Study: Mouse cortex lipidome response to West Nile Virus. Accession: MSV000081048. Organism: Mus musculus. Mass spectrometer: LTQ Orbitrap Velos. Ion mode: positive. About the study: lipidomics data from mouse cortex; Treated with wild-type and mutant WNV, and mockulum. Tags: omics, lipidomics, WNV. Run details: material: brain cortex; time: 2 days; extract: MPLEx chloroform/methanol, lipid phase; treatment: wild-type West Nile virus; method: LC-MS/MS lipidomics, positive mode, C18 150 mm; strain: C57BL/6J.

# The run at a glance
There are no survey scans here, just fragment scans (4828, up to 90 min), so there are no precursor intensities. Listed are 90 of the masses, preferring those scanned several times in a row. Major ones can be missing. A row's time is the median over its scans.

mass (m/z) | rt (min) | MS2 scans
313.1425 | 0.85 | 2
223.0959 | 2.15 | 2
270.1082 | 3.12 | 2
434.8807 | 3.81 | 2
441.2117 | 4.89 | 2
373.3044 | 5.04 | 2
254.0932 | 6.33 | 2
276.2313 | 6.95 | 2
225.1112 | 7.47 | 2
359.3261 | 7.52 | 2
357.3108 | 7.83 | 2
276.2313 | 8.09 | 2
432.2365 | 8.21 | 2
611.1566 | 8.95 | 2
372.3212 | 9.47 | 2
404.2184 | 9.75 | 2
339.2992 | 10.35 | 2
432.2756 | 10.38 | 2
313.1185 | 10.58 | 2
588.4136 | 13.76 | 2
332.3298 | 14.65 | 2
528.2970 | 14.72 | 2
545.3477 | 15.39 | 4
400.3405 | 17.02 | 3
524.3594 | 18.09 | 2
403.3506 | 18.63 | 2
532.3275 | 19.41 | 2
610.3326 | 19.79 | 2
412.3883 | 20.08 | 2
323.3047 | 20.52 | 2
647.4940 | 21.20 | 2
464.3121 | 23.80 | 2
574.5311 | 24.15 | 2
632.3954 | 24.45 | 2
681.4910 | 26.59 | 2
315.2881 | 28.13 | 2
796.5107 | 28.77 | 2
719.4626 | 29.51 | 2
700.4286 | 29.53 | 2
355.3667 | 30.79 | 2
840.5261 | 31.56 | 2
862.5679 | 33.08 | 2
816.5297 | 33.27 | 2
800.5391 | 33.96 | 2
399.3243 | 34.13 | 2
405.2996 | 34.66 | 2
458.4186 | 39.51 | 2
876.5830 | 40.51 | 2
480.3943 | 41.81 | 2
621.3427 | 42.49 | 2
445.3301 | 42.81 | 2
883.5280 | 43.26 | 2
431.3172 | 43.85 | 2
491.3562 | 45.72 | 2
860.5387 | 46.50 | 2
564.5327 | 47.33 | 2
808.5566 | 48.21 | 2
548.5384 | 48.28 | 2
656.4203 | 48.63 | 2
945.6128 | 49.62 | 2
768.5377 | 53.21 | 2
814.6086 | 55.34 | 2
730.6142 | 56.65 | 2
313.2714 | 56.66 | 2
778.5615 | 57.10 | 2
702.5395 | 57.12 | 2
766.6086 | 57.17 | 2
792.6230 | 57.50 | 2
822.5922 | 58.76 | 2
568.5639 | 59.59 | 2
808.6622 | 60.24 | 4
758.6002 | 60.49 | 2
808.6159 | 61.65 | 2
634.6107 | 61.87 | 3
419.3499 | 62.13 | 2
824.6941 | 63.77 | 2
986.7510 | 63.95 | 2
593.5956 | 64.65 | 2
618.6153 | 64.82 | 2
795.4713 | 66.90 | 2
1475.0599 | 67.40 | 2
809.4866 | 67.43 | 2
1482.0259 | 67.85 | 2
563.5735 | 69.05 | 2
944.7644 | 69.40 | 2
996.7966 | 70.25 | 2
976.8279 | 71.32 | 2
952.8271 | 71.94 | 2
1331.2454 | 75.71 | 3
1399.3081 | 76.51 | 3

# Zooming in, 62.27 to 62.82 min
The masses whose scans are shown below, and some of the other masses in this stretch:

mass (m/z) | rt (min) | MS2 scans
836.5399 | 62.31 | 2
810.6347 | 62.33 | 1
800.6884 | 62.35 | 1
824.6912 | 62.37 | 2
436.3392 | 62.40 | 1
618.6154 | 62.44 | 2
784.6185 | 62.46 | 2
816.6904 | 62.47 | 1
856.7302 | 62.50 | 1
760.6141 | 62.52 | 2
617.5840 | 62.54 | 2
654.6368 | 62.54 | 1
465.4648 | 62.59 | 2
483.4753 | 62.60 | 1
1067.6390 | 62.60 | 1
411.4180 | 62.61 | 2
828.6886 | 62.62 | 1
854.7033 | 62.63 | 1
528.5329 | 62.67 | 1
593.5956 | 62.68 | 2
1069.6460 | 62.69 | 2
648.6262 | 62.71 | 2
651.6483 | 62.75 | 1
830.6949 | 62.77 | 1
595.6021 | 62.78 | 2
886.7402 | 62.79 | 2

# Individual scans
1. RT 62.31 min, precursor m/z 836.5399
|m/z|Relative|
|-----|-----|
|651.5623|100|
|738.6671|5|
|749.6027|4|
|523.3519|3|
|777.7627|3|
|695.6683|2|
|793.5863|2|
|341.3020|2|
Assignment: Ion formula C46H79NO10P+; adduct and structure open. Confidence 0.98. Class: Glycerophospholipids. A better scan would help confirm this.

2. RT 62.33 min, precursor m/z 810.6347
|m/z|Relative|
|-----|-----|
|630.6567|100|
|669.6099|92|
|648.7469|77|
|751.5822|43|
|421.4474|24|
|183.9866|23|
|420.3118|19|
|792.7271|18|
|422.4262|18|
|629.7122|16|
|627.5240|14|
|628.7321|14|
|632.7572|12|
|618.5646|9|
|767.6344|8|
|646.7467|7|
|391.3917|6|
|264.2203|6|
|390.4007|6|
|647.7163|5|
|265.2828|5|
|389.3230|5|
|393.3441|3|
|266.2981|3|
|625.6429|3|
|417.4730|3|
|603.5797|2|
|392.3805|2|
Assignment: Best ion formula, uncertain: C47H89NO7P+.

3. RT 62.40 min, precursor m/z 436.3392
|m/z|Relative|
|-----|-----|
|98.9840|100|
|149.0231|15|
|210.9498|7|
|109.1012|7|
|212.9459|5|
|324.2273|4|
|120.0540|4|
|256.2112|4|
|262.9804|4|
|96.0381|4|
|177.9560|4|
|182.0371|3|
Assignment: Best ion formula, uncertain: C26H46NO4+. Much of the strong signal is not assigned to this ion.

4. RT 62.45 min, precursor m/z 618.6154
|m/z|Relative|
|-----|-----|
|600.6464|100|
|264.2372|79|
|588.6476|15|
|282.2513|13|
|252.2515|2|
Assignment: Ion formula C41H80NO2+; adduct and structure open. A better scan would help confirm this. Much of the strong signal is not assigned to this ion.

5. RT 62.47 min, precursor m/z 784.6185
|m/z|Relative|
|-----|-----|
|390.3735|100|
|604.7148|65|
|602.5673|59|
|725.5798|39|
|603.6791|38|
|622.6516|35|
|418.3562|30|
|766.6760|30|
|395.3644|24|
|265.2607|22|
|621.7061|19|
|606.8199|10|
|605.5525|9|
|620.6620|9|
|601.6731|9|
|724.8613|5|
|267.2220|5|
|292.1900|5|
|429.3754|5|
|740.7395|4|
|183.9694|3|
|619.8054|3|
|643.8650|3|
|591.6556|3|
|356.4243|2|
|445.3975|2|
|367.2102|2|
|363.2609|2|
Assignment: Tentatively the lipid PC 37:1 (C45H88NO8P, [M+H-H2O]+). Confidence 0.58.
Assigned peaks: 725.5798 C43H82O6P+ loss of C2H5NO | 603.6791 C43H87+ | 602.5673 C43H72N+ | 390.3735 C26H48NO+ | 292.1900 C17H26NO3+

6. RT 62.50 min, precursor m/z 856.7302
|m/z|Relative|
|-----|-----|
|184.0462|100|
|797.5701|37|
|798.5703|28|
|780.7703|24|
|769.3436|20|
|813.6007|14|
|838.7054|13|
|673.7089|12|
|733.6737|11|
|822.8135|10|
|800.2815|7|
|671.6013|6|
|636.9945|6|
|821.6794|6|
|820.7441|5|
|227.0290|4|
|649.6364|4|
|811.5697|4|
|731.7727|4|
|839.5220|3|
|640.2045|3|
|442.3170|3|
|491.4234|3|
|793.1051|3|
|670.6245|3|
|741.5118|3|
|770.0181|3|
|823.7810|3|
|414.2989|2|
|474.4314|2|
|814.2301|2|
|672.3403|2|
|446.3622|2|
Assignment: Best ion formula, uncertain: C54H98NO6+. A better scan would help confirm this.

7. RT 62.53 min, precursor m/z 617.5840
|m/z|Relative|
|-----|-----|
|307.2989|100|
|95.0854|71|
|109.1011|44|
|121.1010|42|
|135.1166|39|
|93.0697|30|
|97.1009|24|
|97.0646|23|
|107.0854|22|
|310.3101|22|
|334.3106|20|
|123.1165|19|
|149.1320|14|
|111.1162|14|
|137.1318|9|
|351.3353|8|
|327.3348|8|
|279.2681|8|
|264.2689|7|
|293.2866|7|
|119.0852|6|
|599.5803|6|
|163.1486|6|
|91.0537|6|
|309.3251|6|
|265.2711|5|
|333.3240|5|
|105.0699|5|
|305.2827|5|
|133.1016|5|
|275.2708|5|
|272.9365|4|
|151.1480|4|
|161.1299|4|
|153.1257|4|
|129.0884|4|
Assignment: Tentative formulas, best first: C41H77O3+, score 0.88. Top candidate: [M+H]+ of C41H76O3. If C41H77O3+: peaks explained: 307.2989 C21H39O+, 305.2827 C21H37O+, 279.2681 C19H35O+, 163.1486 C12H19+, 149.1320 C11H17+, 137.1318 C10H17+, 135.1166 C10H15+, 133.1016 C10H13+, 123.1165 C9H15+, 121.1010 C9H13+, 119.0852 C9H11+, 111.1162 C8H15+, 109.1011 C8H13+, 107.0854 C8H11+, 105.0699 C8H9+, 97.1009 C7H13+, 97.0646 C6H9O+, 95.0854 C7H11+, 93.0697 C7H9+, 91.0537 C7H7+. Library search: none.

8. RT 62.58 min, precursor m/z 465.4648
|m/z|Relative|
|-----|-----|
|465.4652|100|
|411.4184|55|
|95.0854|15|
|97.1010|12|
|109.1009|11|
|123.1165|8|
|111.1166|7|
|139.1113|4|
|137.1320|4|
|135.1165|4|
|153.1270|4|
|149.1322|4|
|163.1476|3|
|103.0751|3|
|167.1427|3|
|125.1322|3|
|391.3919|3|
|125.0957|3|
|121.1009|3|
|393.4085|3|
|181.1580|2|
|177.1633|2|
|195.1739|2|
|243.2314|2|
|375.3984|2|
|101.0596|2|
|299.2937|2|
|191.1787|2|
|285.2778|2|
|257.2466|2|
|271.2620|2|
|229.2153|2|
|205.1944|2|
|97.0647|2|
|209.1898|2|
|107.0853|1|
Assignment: The ion is best explained as C31H61O2+.
Assigned peaks: 465.4652 C31H61O2+ (precursor) | 411.4184 C27H55O2+ loss of C4H6 | 393.4085 C27H53O+ loss of C4H8O | 391.3919 C27H51O+ loss of C4H10O | 181.1580 C12H21O+ | 177.1633 C13H21+ | 167.1427 C11H19O+ | 163.1476 C12H19+ | 153.1270 C10H17O+ | 149.1322 C11H17+ | 139.1113 C9H15O+ | 137.1320 C10H17+ | 135.1165 C10H15+ | 125.1322 C9H17+ | 125.0957 C8H13O+ | 123.1165 C9H15+ | 121.1009 C9H13+ | 111.1166 C8H15+ | 109.1009 C8H13+ | 103.0751 C5H11O2+ | 97.1010 C7H13+ | 95.0854 C7H11+

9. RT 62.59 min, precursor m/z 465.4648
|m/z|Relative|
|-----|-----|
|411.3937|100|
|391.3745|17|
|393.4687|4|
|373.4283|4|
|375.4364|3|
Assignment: Best ion formula, uncertain: C31H61O2+. This ion alone may not settle the call. Much of the strong signal is not assigned to this ion.

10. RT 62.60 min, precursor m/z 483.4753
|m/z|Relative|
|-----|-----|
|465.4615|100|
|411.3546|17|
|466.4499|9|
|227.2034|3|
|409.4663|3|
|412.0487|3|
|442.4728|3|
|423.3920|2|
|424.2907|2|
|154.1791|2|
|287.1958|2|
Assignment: Ion formula C31H63O3+; adduct and structure open. A better scan would help confirm this.

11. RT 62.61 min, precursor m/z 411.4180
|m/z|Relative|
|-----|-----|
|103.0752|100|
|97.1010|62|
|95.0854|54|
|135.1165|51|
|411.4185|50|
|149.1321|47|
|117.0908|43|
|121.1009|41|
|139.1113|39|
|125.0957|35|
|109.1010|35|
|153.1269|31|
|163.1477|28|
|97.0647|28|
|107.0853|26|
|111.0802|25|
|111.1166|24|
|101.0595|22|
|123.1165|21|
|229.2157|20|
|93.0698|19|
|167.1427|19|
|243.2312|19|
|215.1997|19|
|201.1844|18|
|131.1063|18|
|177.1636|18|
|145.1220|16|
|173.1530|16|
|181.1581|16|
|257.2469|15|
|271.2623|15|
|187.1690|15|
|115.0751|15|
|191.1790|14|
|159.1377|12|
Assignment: Likely formula C27H54O2 ([M+H]+, ion C27H55O2+). Confidence 0.91. Class: Fatty Acyls.
Assigned peaks: 411.4185 C27H55O2+ (precursor) | 271.2623 C17H35O2+ | 257.2469 C16H33O2+ | 243.2312 C15H31O2+ | 229.2157 C14H29O2+ | 215.1997 C13H27O2+ | 201.1844 C12H25O2+ | 191.1790 C14H23+ | 187.1690 C11H23O2+ | 181.1581 C12H21O+ | 177.1636 C13H21+ | 173.1530 C10H21O2+ | 167.1427 C11H19O+ | 163.1477 C12H19+ | 159.1377 C9H19O2+ | 153.1269 C10H17O+ | 149.1321 C11H17+ | 145.1220 C8H17O2+ | 139.1113 C9H15O+ | 135.1165 C10H15+ | 131.1063 C7H15O2+ | 125.0957 C8H13O+ | 123.1165 C9H15+ | 121.1009 C9H13+ | 117.0908 C6H13O2+ | 115.0751 C6H11O2+ | 111.1166 C8H15+ | 111.0802 C7H11O+ | 109.1010 C8H13+ | 107.0853 C8H11+ | 103.0752 C5H11O2+ | 101.0595 C5H9O2+ | 97.1010 C7H13+ | 97.0647 C6H9O+ | 95.0854 C7H11+ | 93.0698 C7H9+
Ranked candidates for C27H54O2 [M+H]+: Methyl hexacosanoate, CCCCCCCCCCCCCCCCCCCCCCCCCC(=O)OC: 0.33 | 3-methylbutyl docosanoate, CCCCCCCCCCCCCCCCCCCCCC(=O)OCCC(C)C: 0.03 | none of these: 0.64

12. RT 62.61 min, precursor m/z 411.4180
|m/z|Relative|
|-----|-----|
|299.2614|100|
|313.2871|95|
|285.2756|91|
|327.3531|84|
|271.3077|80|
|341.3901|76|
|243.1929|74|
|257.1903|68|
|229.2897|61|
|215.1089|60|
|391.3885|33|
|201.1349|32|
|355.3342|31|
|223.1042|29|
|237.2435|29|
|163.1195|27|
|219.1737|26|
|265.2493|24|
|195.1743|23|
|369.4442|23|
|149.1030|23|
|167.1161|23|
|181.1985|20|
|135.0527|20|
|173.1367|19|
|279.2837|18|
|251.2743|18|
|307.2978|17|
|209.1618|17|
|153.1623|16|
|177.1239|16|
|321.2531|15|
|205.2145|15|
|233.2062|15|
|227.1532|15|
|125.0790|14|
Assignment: Best ion formula, uncertain: C27H55O2+. A better scan would help confirm this. Much of the strong signal is not assigned to this ion.

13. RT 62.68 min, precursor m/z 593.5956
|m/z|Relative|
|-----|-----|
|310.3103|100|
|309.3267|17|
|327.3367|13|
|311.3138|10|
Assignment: [M+H]+ of C38H76N2O2; probably CCCCCCCCCCCCCCCCCC(=O)NCCNC(=O)CCCCCCCCCCCCCCCCC or a near isomer. Confidence 0.75. Class: Fatty Acyls.
Assigned peaks: 327.3367 C20H43N2O+ | 310.3103 C20H40NO+ | 309.3267 C20H41N2+

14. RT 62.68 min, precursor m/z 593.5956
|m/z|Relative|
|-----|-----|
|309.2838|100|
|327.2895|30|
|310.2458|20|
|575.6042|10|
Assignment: Ion formula C38H77N2O2+; adduct and structure open. A better scan would help confirm this. Much of the strong signal is not assigned to this ion.

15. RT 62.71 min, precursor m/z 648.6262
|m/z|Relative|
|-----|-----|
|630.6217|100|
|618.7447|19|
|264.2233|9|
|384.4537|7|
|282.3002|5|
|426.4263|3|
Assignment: Best ion formula, uncertain: C42H82NO3+.

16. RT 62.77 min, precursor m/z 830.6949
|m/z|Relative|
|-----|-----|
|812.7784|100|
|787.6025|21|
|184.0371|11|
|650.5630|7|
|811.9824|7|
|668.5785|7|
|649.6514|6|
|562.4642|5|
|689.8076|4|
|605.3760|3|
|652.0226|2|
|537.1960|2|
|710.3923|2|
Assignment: Best ion formula, uncertain: C48H97NO7P+. A better scan would help confirm this. Much of the strong signal is not assigned to this ion.

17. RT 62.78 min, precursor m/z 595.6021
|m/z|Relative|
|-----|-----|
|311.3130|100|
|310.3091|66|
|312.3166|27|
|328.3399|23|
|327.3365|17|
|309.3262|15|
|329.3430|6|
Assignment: Best ion formula, uncertain: C38H77N2O2+. What was isolated is the M+2 isotope of that ion.

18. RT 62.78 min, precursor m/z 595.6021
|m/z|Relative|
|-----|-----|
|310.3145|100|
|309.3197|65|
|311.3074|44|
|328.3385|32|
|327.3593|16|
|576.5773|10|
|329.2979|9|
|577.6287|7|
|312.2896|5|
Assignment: Best ion formula, uncertain: C38H77N2O2+. What was isolated is the M+2 isotope of that ion.

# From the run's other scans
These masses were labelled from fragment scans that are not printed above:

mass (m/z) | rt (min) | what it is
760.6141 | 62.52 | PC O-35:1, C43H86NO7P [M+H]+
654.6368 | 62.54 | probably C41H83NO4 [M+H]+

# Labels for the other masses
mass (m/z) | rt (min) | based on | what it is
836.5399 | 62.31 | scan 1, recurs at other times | probably C46H79NO10P+ (perhaps background, or a peak's tail)
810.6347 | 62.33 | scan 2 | tentatively C47H89NO7P+
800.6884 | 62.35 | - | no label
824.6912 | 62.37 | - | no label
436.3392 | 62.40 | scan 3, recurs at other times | tentatively C26H46NO4+ (the spectrum may be mixed) (perhaps background, or a peak's tail)
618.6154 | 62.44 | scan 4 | probably C41H80NO2+ (the spectrum may be mixed)
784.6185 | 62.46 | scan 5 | tentatively PC 37:1, C45H88NO8P [M+H-H2O]+
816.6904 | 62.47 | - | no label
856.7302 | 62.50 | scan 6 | tentatively C54H98NO6+
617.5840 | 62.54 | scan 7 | no label
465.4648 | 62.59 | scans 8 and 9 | C31H61O2+
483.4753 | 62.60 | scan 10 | probably C31H63O3+
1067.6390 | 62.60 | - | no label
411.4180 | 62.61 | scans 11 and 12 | probably C27H54O2 [M+H]+
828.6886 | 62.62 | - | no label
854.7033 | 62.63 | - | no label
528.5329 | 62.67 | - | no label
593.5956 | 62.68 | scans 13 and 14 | likely CCCCCCCCCCCCCCCCCC(=O)NCCNC(=O)CCCCCCCCCCCCCCCCC or an isomer, C38H76N2O2 [M+H]+, usually a lab contaminant
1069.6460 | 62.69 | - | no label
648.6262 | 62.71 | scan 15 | tentatively C42H82NO3+
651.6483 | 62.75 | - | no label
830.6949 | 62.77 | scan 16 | tentatively C48H97NO7P+ (the spectrum may be mixed)
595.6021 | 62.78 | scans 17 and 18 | perhaps an isotope peak of C38H77N2O2+
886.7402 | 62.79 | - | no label